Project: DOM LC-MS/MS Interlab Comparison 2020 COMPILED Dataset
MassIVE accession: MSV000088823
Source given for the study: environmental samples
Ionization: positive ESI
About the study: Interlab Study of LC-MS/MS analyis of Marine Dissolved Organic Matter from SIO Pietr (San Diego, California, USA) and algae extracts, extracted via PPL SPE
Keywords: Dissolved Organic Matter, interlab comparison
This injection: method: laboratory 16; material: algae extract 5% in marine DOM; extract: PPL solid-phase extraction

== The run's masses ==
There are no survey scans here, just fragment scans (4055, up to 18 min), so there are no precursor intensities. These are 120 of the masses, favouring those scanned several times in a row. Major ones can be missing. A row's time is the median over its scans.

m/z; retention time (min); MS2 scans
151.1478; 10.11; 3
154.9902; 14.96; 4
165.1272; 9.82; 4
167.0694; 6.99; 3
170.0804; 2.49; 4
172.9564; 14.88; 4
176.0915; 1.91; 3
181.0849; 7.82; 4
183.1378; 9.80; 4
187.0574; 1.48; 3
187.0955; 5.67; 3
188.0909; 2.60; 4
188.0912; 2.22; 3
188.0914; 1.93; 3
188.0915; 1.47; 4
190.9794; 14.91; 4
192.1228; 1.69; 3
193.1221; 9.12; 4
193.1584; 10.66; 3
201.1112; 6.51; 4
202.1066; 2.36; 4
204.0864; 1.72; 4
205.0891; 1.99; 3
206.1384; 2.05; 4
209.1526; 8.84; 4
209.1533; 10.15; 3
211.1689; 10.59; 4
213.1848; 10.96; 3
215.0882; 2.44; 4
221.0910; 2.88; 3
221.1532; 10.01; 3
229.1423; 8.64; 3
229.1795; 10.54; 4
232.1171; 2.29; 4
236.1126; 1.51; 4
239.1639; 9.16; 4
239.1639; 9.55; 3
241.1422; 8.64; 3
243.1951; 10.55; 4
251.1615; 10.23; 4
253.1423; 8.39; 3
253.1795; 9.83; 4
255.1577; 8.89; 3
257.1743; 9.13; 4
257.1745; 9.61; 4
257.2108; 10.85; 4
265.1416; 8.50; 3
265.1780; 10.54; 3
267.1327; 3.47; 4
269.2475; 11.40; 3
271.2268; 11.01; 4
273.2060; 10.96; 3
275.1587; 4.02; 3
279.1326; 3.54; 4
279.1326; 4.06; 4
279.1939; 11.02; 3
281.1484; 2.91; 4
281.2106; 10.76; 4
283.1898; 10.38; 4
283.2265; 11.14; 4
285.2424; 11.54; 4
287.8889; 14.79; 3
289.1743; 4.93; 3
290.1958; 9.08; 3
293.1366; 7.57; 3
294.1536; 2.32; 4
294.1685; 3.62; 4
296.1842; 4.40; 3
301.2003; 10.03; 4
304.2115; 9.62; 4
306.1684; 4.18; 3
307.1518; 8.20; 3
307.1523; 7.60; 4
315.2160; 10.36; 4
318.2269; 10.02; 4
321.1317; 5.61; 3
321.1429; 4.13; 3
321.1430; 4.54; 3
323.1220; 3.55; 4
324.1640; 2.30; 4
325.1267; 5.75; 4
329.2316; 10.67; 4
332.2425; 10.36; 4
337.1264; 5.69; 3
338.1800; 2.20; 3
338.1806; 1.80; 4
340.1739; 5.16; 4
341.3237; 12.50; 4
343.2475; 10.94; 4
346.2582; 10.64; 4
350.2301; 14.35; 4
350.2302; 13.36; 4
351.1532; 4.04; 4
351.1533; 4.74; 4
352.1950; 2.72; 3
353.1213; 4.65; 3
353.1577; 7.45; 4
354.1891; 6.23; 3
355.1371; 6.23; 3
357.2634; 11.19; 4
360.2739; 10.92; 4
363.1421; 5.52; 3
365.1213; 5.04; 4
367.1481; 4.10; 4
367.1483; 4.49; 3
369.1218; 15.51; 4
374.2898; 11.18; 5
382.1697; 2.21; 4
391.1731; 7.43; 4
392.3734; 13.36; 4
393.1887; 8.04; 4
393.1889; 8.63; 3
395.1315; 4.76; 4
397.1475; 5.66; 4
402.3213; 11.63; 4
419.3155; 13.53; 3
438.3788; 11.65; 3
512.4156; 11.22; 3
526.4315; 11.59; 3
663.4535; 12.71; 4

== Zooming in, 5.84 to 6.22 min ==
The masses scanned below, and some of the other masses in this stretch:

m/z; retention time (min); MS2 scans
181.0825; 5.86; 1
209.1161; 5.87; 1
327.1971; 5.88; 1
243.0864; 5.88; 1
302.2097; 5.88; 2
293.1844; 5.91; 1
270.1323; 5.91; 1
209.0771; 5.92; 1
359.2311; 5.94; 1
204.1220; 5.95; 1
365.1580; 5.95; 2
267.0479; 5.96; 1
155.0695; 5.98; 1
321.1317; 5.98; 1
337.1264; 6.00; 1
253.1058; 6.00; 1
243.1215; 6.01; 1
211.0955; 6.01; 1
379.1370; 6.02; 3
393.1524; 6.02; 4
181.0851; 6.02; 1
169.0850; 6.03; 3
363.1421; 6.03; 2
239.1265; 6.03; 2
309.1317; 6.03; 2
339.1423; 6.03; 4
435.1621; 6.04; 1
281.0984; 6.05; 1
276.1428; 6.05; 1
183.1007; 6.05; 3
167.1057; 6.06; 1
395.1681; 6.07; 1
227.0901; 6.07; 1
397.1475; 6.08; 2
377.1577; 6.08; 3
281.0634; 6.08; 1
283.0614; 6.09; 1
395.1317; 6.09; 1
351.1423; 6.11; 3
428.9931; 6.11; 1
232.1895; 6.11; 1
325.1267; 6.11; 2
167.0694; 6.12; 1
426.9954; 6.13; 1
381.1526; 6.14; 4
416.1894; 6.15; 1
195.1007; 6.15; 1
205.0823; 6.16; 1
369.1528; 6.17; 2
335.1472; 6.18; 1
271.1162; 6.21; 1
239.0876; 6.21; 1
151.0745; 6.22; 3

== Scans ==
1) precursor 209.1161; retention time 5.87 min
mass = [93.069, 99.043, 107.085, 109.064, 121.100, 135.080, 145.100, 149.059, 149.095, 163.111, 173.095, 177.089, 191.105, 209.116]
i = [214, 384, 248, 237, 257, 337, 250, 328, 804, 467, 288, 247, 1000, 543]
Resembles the [M+H-H2O]+ spectrum of 5-(6-Methyl-6-hydroxyheptyl)furan-2(5H)-one (CC(C)(O)CCCCCC1C=CC(=O)O1, m/z 195.1380); the precursor differs by +O -H2. Ion formula C12H17O3+. The formula is firmer than the structure.
Peaks:
  93.069 C7H9+
  99.043 C5H7O2+
  107.085 C8H11+
  109.064 C7H9O+
  121.100 C9H13+ loss of C3H4O3
  135.080 C9H11O+ loss of C3H6O2
  149.059 C9H9O2+ loss of C3H8O
  149.095 C10H13O+ loss of C2H4O2
  163.111 C11H15O+ loss of CH2O2
  173.095 C12H13O+ loss of 2 H2O
  191.105 C12H15O2+ loss of H2O
  209.116 C12H17O3+ precursor

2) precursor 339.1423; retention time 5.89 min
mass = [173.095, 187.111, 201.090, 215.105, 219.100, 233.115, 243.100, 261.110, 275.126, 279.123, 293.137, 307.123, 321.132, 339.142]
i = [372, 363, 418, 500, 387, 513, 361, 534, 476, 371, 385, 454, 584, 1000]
Likely formula C17H22O7 ([M+H]+, ion C17H23O7+). Estimated probability 0.92.
Peaks:
  173.095 C12H13O+
  187.111 C13H15O+
  201.090 C13H13O2+
  215.105 C14H15O2+
  219.100 C13H15O3+
  233.115 C14H17O3+
  243.100 C15H15O3+
  275.126 C16H19O4+ loss of CH2O2 + H2O
  279.123 C15H19O5+ loss of C2H4O2
  293.137 C16H21O5+ loss of CH2O2
  321.132 C17H21O6+ loss of H2O
  339.142 C17H23O7+ precursor

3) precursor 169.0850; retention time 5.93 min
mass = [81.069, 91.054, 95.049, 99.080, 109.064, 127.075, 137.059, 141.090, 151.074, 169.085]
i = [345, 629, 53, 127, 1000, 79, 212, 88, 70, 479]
Composition C9H13O3+; not identified further. Estimated probability 1.00.
Peaks:
  81.069 C6H9+ loss of C3H4O3
  91.054 C7H7+ loss of C2H6O3
  95.049 C6H7O+ loss of C3H6O2
  99.080 C6H11O+ loss of C3H2O2
  109.064 C7H9O+ loss of C2H4O2
  127.075 C7H11O2+ loss of C2H2O
  137.059 C8H9O2+ loss of CH4O
  141.090 C8H13O2+ loss of CO
  151.074 C9H11O2+ loss of H2O
  169.085 C9H13O3+ precursor

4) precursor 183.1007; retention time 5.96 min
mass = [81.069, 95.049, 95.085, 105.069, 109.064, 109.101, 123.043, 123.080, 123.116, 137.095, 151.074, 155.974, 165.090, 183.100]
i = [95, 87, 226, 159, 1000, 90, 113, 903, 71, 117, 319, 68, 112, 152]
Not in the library, but it fragments like Methyl jasmonate (CCC=CCC1C(=O)CCC1CC(=O)OC) offset by -42.0470 = -C3H6. Ion C10H15O3+, neutral C10H14O3. The scaffold is a hypothesis.
Peaks:
  81.069 C6H9+
  95.049 C6H7O+ loss of C4H8O2
  95.085 C7H11+ loss of C3H4O3
  105.069 C8H9+ loss of C2H6O3
  109.064 C7H9O+ loss of C3H6O2
  109.101 C8H13+ loss of C2H2O3
  123.043 C7H7O2+ loss of C3H8O
  123.080 C8H11O+ loss of C2H4O2
  151.074 C9H11O2+ loss of CH4O
  165.090 C10H13O2+ loss of H2O
  183.100 C10H15O3+ precursor

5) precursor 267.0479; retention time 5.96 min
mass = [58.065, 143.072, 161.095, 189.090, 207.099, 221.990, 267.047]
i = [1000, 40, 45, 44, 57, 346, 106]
[M+H]+ of C12H15BrN2; a weak lead is 5-Bromo-DMT, CN(C)CCc1c[nH]c2ccc(Br)cc12 or something close to it. Estimated probability 0.51. Likely class: Indoles and derivatives.
Structure candidates for C12H15BrN2 [M+H]+, most likely first:
  5-Bromo-DMT, CN(C)CCc1c[nH]c2ccc(Br)cc12 (0.31)
  2-(6-bromo-1H-indol-3-yl)-N,N-dimethylethanamine, CN(C)CCc1c[nH]c2cc(Br)ccc12 (0.05)
  something else (0.64)
Peaks:
  58.065 C3H8N+
  221.990 C10H9BrN+ loss of C2H7N
  267.047 C12H16BrN2+ precursor

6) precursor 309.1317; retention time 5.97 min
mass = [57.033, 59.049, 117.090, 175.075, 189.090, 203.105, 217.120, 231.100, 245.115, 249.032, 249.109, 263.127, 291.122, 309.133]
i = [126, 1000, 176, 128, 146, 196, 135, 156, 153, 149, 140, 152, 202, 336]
Likely formula C16H20O6 ([M+H]+, ion C16H21O6+). Estimated probability 0.92.
Peaks:
  57.033 C3H5O+
  59.049 C3H7O+
  117.090 C6H13O2+
  175.075 C11H11O2+
  189.090 C12H13O2+
  203.105 C13H15O2+
  217.120 C14H17O2+ loss of C2H4O4
  231.100 C14H15O3+ loss of C2H6O3
  245.115 C15H17O3+ loss of CH2O2 + H2O
  263.127 C15H19O4+ loss of CH2O2
  291.122 C16H19O5+ loss of H2O
  309.133 C16H21O6+ precursor

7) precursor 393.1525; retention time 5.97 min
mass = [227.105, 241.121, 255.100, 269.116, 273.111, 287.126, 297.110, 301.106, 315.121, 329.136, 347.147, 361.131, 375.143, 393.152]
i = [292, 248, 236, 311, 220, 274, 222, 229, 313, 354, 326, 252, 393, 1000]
Likely formula C20H24O8 ([M+H]+, ion C20H25O8+). Estimated probability 0.88.
Peaks:
  227.105 C15H15O2+
  241.121 C16H17O2+
  255.100 C16H15O3+
  269.116 C17H17O3+
  273.111 C16H17O4+
  287.126 C17H19O4+
  297.110 C18H17O4+
  301.106 C17H17O5+ loss of C3H8O3
  315.121 C18H19O5+ loss of C2H6O3
  329.136 C19H21O5+ loss of CH2O2 + H2O
  347.147 C19H23O6+ loss of CH2O2
  375.143 C20H23O7+ loss of H2O
  393.152 C20H25O8+ precursor

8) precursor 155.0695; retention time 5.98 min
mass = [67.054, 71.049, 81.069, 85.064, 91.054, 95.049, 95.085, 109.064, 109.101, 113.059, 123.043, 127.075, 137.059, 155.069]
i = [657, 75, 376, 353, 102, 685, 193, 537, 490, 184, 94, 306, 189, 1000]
Composition C8H11O3+; not identified further. Estimated probability 1.00.
Peaks:
  67.054 C5H7+ loss of C3H4O3
  71.049 C4H7O+ loss of C4H4O2
  81.069 C6H9+ loss of C2H2O3
  85.064 C5H9O+ loss of C3H2O2
  91.054 C7H7+ loss of CH2O2 + H2O
  95.049 C6H7O+ loss of C2H4O2
  109.064 C7H9O+ loss of CH2O2
  113.059 C6H9O2+ loss of C2H2O
  123.043 C7H7O2+ loss of CH4O
  127.075 C7H11O2+ loss of CO
  137.059 C8H9O2+ loss of H2O
  155.069 C8H11O3+ precursor

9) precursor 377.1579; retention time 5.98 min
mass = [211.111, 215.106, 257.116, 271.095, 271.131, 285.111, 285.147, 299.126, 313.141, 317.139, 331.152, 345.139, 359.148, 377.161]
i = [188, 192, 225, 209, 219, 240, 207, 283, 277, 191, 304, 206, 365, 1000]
Composition C20H25O7+; not identified further. Estimated probability 1.00.
Peaks:
  211.111 C15H15O+
  215.106 C14H15O2+
  257.116 C16H17O3+
  271.095 C16H15O4+
  271.131 C17H19O3+
  285.111 C17H17O4+ loss of C3H8O3
  285.147 C18H21O3+ loss of C2H4O4
  299.126 C18H19O4+ loss of C2H6O3
  313.141 C19H21O4+ loss of CH2O2 + H2O
  317.139 C18H21O5+ loss of C2H4O2
  331.152 C19H23O5+ loss of CH2O2
  359.148 C20H23O6+ loss of H2O
  377.161 C20H25O7+ precursor

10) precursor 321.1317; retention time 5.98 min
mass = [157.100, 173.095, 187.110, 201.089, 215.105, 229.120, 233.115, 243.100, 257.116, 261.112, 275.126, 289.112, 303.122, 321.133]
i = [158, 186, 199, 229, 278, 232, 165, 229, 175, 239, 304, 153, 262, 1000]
Composition C17H21O6+; not identified further. Estimated probability 1.00.
Peaks:
  157.100 C12H13+
  173.095 C12H13O+
  187.110 C13H15O+
  201.089 C13H13O2+
  215.105 C14H15O2+
  229.120 C15H17O2+ loss of C2H4O4
  233.115 C14H17O3+ loss of C3H4O3
  243.100 C15H15O3+ loss of C2H6O3
  257.116 C16H17O3+ loss of CH2O2 + H2O
  261.112 C15H17O4+ loss of C2H4O2
  275.126 C16H19O4+ loss of CH2O2
  303.122 C17H19O5+ loss of H2O
  321.133 C17H21O6+ precursor

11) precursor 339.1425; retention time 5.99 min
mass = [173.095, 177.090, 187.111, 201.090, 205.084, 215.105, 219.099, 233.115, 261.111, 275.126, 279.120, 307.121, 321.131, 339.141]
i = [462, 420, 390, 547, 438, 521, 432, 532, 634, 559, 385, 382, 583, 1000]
Likely formula C17H22O7 ([M+H]+, ion C17H23O7+). Estimated probability 0.93.
Peaks:
  173.095 C12H13O+
  177.090 C11H13O2+
  187.111 C13H15O+
  201.090 C13H13O2+
  205.084 C12H13O3+
  215.105 C14H15O2+
  219.099 C13H15O3+
  261.111 C15H17O4+ loss of C2H6O3
  275.126 C16H19O4+ loss of CH2O2 + H2O
  321.131 C17H21O6+ loss of H2O
  339.141 C17H23O7+ precursor

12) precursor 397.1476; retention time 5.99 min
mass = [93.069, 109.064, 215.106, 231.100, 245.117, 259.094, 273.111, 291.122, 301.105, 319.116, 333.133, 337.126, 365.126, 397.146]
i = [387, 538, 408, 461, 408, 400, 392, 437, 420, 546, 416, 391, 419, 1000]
Likely formula C19H24O9 ([M+H]+, ion C19H25O9+). Estimated probability 0.86.
Peaks:
  93.069 C7H9+
  109.064 C7H9O+
  215.106 C14H15O2+
  231.100 C14H15O3+
  245.117 C15H17O3+
  259.094 C15H15O4+
  273.111 C16H17O4+
  291.122 C16H19O5+
  301.105 C17H17O5+
  319.116 C17H19O6+ loss of C2H6O3
  333.133 C18H21O6+ loss of CH2O2 + H2O
  337.126 C17H21O7+ loss of C2H4O2
  397.146 C19H25O9+ precursor

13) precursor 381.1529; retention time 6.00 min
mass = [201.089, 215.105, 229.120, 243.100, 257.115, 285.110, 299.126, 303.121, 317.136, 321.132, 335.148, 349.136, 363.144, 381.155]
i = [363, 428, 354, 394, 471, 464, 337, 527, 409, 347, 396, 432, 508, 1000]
Likely formula C19H24O8 ([M+H]+, ion C19H25O8+). Estimated probability 0.88.
Peaks:
  201.089 C13H13O2+
  215.105 C14H15O2+
  229.120 C15H17O2+
  243.100 C15H15O3+
  257.115 C16H17O3+
  285.110 C17H17O4+
  299.126 C18H19O4+
  303.121 C17H19O5+ loss of C2H6O3
  317.136 C18H21O5+ loss of CH2O2 + H2O
  321.132 C17H21O6+ loss of C2H4O2
  335.148 C18H23O6+ loss of CH2O2
  363.144 C19H23O7+ loss of H2O
  381.155 C19H25O8+ precursor

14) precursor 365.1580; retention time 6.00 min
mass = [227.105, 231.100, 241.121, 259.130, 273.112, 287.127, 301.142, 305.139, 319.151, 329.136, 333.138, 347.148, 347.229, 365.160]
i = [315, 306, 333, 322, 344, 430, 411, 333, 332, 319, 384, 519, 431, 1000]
Likely formula C19H24O7 ([M+H]+, ion C19H25O7+). Estimated probability 0.88.
Peaks:
  227.105 C15H15O2+
  231.100 C14H15O3+
  241.121 C16H17O2+
  273.112 C16H17O4+ loss of C3H8O3
  287.127 C17H19O4+ loss of C2H6O3
  301.142 C18H21O4+ loss of CH2O2 + H2O
  305.139 C17H21O5+ loss of C2H4O2
  329.136 C19H21O5+ loss of 2 H2O
  347.148 C19H23O6+ loss of H2O
  365.160 C19H25O7+ precursor

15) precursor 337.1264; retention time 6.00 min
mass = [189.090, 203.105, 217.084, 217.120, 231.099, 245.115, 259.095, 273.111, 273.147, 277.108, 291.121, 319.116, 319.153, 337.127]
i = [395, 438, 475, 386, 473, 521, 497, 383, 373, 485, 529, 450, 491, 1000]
Composition C17H21O7+; not identified further. Estimated probability 0.99.
Peaks:
  189.090 C12H13O2+
  203.105 C13H15O2+
  217.084 C13H13O3+
  217.120 C14H17O2+
  259.095 C15H15O4+ loss of C2H6O3
  273.111 C16H17O4+ loss of CH2O2 + H2O
  277.108 C15H17O5+ loss of C2H4O2
  291.121 C16H19O5+ loss of CH2O2
  319.116 C17H19O6+ loss of H2O
  337.127 C17H21O7+ precursor

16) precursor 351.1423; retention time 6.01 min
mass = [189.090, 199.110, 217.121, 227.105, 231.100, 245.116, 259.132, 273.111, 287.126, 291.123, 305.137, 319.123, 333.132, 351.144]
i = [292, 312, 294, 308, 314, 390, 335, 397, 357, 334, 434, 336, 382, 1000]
Likely formula C18H22O7 ([M+H]+, ion C18H23O7+). Estimated probability 0.90.
Peaks:
  189.090 C12H13O2+
  199.110 C14H15O+
  217.121 C14H17O2+
  227.105 C15H15O2+
  231.100 C14H15O3+
  245.116 C15H17O3+
  259.132 C16H19O3+ loss of C2H4O4
  273.111 C16H17O4+ loss of C2H6O3
  287.126 C17H19O4+ loss of CH2O2 + H2O
  291.123 C16H19O5+ loss of C2H4O2
  305.137 C17H21O5+ loss of CH2O2
  333.132 C18H21O6+ loss of H2O
  351.144 C18H23O7+ precursor

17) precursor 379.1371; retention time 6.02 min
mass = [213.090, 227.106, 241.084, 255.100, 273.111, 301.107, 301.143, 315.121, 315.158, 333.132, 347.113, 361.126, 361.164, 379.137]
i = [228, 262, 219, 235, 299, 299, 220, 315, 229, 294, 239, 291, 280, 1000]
Likely formula C19H22O8 ([M+H]+, ion C19H23O8+). Estimated probability 0.72.
Peaks:
  213.090 C14H13O2+
  227.106 C15H15O2+
  241.084 C15H13O3+
  255.100 C16H15O3+
  273.111 C16H17O4+
  301.107 C17H17O5+ loss of C2H6O3
  301.143 C18H21O4+ loss of CH2O4
  315.121 C18H19O5+ loss of CH2O2 + H2O
  333.132 C18H21O6+ loss of CH2O2
  347.113 C18H19O7+ loss of CH4O
  361.126 C19H21O7+ loss of H2O
  379.137 C19H23O8+ precursor

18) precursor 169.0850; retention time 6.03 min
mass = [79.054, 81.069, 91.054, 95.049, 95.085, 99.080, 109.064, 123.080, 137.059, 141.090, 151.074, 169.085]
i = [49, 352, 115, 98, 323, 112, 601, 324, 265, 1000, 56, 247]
Composition C9H13O3+; not identified further. Estimated probability 1.00.
Peaks:
  79.054 C6H7+ loss of C3H6O3
  81.069 C6H9+ loss of C3H4O3
  91.054 C7H7+ loss of C2H6O3
  95.049 C6H7O+ loss of C3H6O2
  95.085 C7H11+ loss of C2H2O3
  99.080 C6H11O+ loss of C3H2O2
  109.064 C7H9O+ loss of C2H4O2
  123.080 C8H11O+ loss of CH2O2
  137.059 C8H9O2+ loss of CH4O
  141.090 C8H13O2+ loss of CO
  151.074 C9H11O2+ loss of H2O
  169.085 C9H13O3+ precursor

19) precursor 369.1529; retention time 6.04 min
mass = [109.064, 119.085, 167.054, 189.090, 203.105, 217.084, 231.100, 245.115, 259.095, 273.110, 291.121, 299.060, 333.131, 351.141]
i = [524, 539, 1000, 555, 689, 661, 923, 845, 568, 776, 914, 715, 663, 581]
Likely formula C18H24O8 ([M+H]+, ion C18H25O8+). Estimated probability 0.93.
Peaks:
  109.064 C7H9O+
  119.085 C9H11+
  167.054 C5H11O6+
  189.090 C12H13O2+
  203.105 C13H15O2+
  217.084 C13H13O3+
  231.100 C14H15O3+
  245.115 C15H17O3+
  259.095 C15H15O4+
  273.110 C16H17O4+
  291.121 C16H19O5+ loss of C2H6O3
  333.131 C18H21O6+ loss of 2 H2O
  351.141 C18H23O7+ loss of H2O

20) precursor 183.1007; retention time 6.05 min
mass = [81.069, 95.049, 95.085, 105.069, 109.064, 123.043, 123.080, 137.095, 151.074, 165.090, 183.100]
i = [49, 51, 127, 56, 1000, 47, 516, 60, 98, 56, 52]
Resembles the [M+H]+ spectrum of 2-Methyl-5-(prop-1-en-2-yl)cyclohex-3-enone (C=C(C)C1C=CC(C)C(=O)C1, m/z 151.1117); the precursor differs by +O2. So [M+H]+ of C10H14O3. Likely change: two more oxygens. The link is tentative.
Peaks:
  81.069 C6H9+
  95.049 C6H7O+ loss of C4H8O2
  95.085 C7H11+ loss of C3H4O3
  105.069 C8H9+ loss of C2H6O3
  109.064 C7H9O+ loss of C3H6O2
  123.043 C7H7O2+ loss of C3H8O
  123.080 C8H11O+ loss of C2H4O2
  165.090 C10H13O2+ loss of H2O
  183.100 C10H15O3+ precursor

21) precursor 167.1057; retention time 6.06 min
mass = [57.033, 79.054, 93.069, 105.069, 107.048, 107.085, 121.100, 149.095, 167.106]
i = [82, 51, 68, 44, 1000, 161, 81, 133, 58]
Composition C10H15O2+; not identified further. Estimated probability 1.00.
Peaks:
  57.033 C3H5O+
  79.054 C6H7+ loss of C4H8O2
  93.069 C7H9+ loss of C3H6O2
  105.069 C8H9+ loss of C2H6O2
  107.048 C7H7O+ loss of C3H8O
  107.085 C8H11+ loss of C2H4O2
  121.100 C9H13+ loss of CH2O2
  149.095 C10H13O+ loss of H2O
  167.106 C10H15O2+ precursor

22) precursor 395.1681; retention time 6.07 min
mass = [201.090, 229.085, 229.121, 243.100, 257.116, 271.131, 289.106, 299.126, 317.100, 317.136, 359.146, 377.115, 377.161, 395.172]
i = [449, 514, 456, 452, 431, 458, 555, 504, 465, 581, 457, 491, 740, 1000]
Likely formula C20H26O8 ([M+H]+, ion C20H27O8+). Estimated probability 0.92.
Peaks:
  201.090 C13H13O2+
  229.085 C14H13O3+
  229.121 C15H17O2+
  243.100 C15H15O3+
  257.116 C16H17O3+
  271.131 C17H19O3+
  289.106 C16H17O5+
  299.126 C18H19O4+
  317.100 C17H17O6+
  317.136 C18H21O5+ loss of C2H6O3
  359.146 C20H23O6+ loss of 2 H2O
  395.172 C20H27O8+ precursor

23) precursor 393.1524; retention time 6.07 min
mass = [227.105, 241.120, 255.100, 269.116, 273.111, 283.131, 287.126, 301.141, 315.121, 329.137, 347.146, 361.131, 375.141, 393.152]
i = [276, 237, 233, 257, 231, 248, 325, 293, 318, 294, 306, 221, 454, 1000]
Likely formula C20H24O8 ([M+H]+, ion C20H25O8+). Estimated probability 0.91.
Peaks:
  227.105 C15H15O2+
  241.120 C16H17O2+
  255.100 C16H15O3+
  269.116 C17H17O3+
  273.111 C16H17O4+
  283.131 C18H19O3+
  287.126 C17H19O4+
  301.141 C18H21O4+ loss of C2H4O4
  315.121 C18H19O5+ loss of C2H6O3
  329.137 C19H21O5+ loss of CH2O2 + H2O
  347.146 C19H23O6+ loss of CH2O2
  375.141 C20H23O7+ loss of H2O
  393.152 C20H25O8+ precursor

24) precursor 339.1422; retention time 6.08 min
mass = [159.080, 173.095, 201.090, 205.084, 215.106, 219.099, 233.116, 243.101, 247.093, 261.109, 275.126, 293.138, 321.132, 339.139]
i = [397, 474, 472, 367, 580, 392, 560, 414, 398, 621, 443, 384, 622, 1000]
Reads as calcium adduct ion (CaC17H28O2Cl+). Estimated probability 0.50.

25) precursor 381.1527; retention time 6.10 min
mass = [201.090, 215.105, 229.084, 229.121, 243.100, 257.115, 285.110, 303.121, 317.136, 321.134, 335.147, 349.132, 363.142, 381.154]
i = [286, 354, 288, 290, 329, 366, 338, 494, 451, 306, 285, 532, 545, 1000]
Likely formula C19H24O8 ([M+H]+, ion C19H25O8+). Estimated probability 0.95.
Peaks:
  201.090 C13H13O2+
  215.105 C14H15O2+
  229.084 C14H13O3+
  229.121 C15H17O2+
  243.100 C15H15O3+
  257.115 C16H17O3+
  285.110 C17H17O4+
  303.121 C17H19O5+ loss of C2H6O3
  317.136 C18H21O5+ loss of CH2O2 + H2O
  321.134 C17H21O6+ loss of C2H4O2
  335.147 C18H23O6+ loss of CH2O2
  363.142 C19H23O7+ loss of H2O
  381.154 C19H25O8+ precursor

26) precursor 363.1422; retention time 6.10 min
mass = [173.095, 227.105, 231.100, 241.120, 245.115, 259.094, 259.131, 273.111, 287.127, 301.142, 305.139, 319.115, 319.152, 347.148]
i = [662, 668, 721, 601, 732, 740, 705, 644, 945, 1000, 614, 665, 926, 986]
Composition C19H23O7+; not identified further. Estimated probability 0.98.
Peaks:
  173.095 C12H13O+
  227.105 C15H15O2+
  231.100 C14H15O3+
  241.120 C16H17O2+
  245.115 C15H17O3+
  259.131 C16H19O3+
  273.111 C16H17O4+ loss of C3H6O3
  287.127 C17H19O4+ loss of C2H4O3
  301.142 C18H21O4+ loss of CH2O3
  305.139 C17H21O5+ loss of C2H2O2
  319.115 C17H19O6+ loss of C2H4O
  319.152 C18H23O5+ loss of CO2

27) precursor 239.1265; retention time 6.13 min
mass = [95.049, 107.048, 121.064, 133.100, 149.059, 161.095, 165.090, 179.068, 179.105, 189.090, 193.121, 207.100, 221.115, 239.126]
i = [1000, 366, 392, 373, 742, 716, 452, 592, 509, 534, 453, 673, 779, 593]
Composition C13H19O4+; not identified further. Estimated probability 1.00.
Peaks:
  95.049 C6H7O+
  107.048 C7H7O+
  121.064 C8H9O+
  133.100 C10H13+
  149.059 C9H9O2+ loss of C4H10O2
  161.095 C11H13O+ loss of C2H6O3
  165.090 C10H13O2+ loss of C3H6O2
  179.105 C11H15O2+ loss of C2H4O2
  189.090 C12H13O2+
  193.121 C12H17O2+ loss of CH2O2
  207.100 C12H15O3+ loss of CH4O
  221.115 C13H17O3+ loss of H2O
  239.126 C13H19O4+ precursor

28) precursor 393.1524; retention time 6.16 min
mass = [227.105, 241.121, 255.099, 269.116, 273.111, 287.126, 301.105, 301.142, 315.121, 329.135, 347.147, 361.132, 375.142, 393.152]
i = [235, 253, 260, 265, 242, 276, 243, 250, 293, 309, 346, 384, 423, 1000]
Likely formula C20H24O8 ([M+H]+, ion C20H25O8+). Estimated probability 0.91.
Peaks:
  227.105 C15H15O2+
  241.121 C16H17O2+
  255.099 C16H15O3+
  269.116 C17H17O3+
  273.111 C16H17O4+
  287.126 C17H19O4+
  301.105 C17H17O5+ loss of C3H8O3
  301.142 C18H21O4+ loss of C2H4O4
  315.121 C18H19O5+ loss of C2H6O3
  347.147 C19H23O6+ loss of CH2O2
  375.142 C20H23O7+ loss of H2O
  393.152 C20H25O8+ precursor

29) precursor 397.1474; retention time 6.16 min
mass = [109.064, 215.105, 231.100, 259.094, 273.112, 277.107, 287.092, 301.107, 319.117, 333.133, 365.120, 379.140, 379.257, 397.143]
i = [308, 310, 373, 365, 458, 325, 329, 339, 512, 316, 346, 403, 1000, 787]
Likely formula C19H24O9 ([M+H]+, ion C19H25O9+). Estimated probability 0.87.
Peaks:
  109.064 C7H9O+
  215.105 C14H15O2+
  231.100 C14H15O3+
  273.112 C16H17O4+
  277.107 C15H17O5+
  287.092 C16H15O5+
  301.107 C17H17O5+
  319.117 C17H19O6+ loss of C2H6O3
  333.133 C18H21O6+ loss of CH2O2 + H2O
  365.120 C18H21O8+ loss of CH4O
  379.140 C19H23O8+ loss of H2O

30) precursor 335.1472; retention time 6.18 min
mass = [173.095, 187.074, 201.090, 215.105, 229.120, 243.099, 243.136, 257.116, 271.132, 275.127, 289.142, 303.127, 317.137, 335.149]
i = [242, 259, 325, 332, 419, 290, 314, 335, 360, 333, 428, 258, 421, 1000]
Composition C18H23O6+; not identified further. Estimated probability 1.00.
Peaks:
  173.095 C12H13O+
  187.074 C12H11O2+
  201.090 C13H13O2+
  215.105 C14H15O2+
  229.120 C15H17O2+
  243.099 C15H15O3+ loss of C3H8O3
  243.136 C16H19O2+ loss of C2H4O4
  257.116 C16H17O3+ loss of C2H6O3
  271.132 C17H19O3+ loss of CH2O2 + H2O
  275.127 C16H19O4+ loss of C2H4O2
  289.142 C17H21O4+ loss of CH2O2
  317.137 C18H21O5+ loss of H2O
  335.149 C18H23O6+ precursor

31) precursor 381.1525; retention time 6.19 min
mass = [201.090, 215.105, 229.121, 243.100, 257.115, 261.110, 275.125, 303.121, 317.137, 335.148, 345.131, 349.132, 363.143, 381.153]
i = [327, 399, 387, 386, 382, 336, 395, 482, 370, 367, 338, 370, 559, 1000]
Likely formula C19H24O8 ([M+H]+, ion C19H25O8+). Estimated probability 0.92.
Peaks:
  201.090 C13H13O2+
  215.105 C14H15O2+
  229.121 C15H17O2+
  243.100 C15H15O3+
  257.115 C16H17O3+
  261.110 C15H17O4+
  275.125 C16H19O4+
  303.121 C17H19O5+ loss of C2H6O3
  317.137 C18H21O5+ loss of CH2O2 + H2O
  335.148 C18H23O6+ loss of CH2O2
  345.131 C19H21O6+ loss of 2 H2O
  363.143 C19H23O7+ loss of H2O
  381.153 C19H25O8+ precursor

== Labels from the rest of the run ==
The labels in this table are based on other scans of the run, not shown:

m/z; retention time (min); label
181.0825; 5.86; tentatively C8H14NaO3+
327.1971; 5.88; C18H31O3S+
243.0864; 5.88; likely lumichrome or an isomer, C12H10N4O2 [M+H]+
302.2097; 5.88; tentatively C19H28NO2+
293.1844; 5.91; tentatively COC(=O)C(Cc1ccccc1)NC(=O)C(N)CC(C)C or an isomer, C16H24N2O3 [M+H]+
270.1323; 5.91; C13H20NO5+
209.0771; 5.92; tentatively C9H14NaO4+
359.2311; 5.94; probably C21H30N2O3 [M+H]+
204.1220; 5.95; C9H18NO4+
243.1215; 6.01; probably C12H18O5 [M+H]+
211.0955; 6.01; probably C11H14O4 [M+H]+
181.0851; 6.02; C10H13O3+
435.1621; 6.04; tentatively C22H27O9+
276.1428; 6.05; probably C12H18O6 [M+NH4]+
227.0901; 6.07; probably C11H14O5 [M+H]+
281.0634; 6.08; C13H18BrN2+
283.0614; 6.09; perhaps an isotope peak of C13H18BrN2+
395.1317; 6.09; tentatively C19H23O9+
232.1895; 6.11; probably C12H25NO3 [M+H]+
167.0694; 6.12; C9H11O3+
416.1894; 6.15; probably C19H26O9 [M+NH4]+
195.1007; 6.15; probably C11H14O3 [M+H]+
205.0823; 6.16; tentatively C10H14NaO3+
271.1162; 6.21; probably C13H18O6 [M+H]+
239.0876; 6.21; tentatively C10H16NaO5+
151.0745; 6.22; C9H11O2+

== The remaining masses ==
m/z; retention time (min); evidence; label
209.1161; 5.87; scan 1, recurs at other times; C12H17O3+ (perhaps background, or a peak's tail)
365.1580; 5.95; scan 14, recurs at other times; probably C19H24O7 [M+H]+ (perhaps background, or a peak's tail)
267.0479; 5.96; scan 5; tentatively 5-Bromo-DMT or an isomer, C12H15BrN2 [M+H]+
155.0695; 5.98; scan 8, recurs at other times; C8H11O3+ (perhaps background, or a peak's tail)
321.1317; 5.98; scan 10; C17H21O6+
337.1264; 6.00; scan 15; C17H21O7+
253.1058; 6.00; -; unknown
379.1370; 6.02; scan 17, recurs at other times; probably C19H22O8 [M+H]+ (perhaps background, or a peak's tail)
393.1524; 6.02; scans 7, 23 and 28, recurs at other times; probably C20H24O8 [M+H]+ (perhaps background, or a peak's tail)
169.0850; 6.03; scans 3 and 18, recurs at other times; C9H13O3+ (perhaps background, or a peak's tail)
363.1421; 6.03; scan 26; C19H23O7+
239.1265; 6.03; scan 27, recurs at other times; C13H19O4+ (perhaps background, or a peak's tail)
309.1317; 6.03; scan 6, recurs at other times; probably C16H20O6 [M+H]+ (perhaps background, or a peak's tail)
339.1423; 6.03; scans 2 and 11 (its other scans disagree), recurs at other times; probably C17H22O7 [M+H]+ (perhaps background, or a peak's tail)
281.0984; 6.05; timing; probably [M+Na]+ of the molecule that gives 276.1428 (C12H18O6)
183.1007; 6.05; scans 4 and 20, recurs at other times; probably C10H14O3 [M+H]+ (perhaps background, or a peak's tail)
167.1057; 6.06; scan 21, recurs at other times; C10H15O2+ (perhaps background, or a peak's tail)
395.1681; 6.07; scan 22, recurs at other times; probably C20H26O8 [M+H]+ (perhaps background, or a peak's tail)
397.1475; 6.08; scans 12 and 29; probably C19H24O9 [M+H]+
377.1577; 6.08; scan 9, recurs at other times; C20H25O7+ (perhaps background, or a peak's tail)
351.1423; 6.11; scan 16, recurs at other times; probably C18H22O7 [M+H]+ (perhaps background, or a peak's tail)
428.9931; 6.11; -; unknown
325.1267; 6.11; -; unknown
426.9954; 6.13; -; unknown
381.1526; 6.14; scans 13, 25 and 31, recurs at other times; probably C19H24O8 [M+H]+ (perhaps background, or a peak's tail)
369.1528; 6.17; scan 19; probably C18H24O8 [M+H]+
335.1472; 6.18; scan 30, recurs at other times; C18H23O6+ (perhaps background, or a peak's tail)

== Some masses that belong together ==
- At 6.05 min, 2 masses probably come from one molecule, C12H18O6: 276.1428 [M+NH4]+ and 281.0984 [M+Na]+.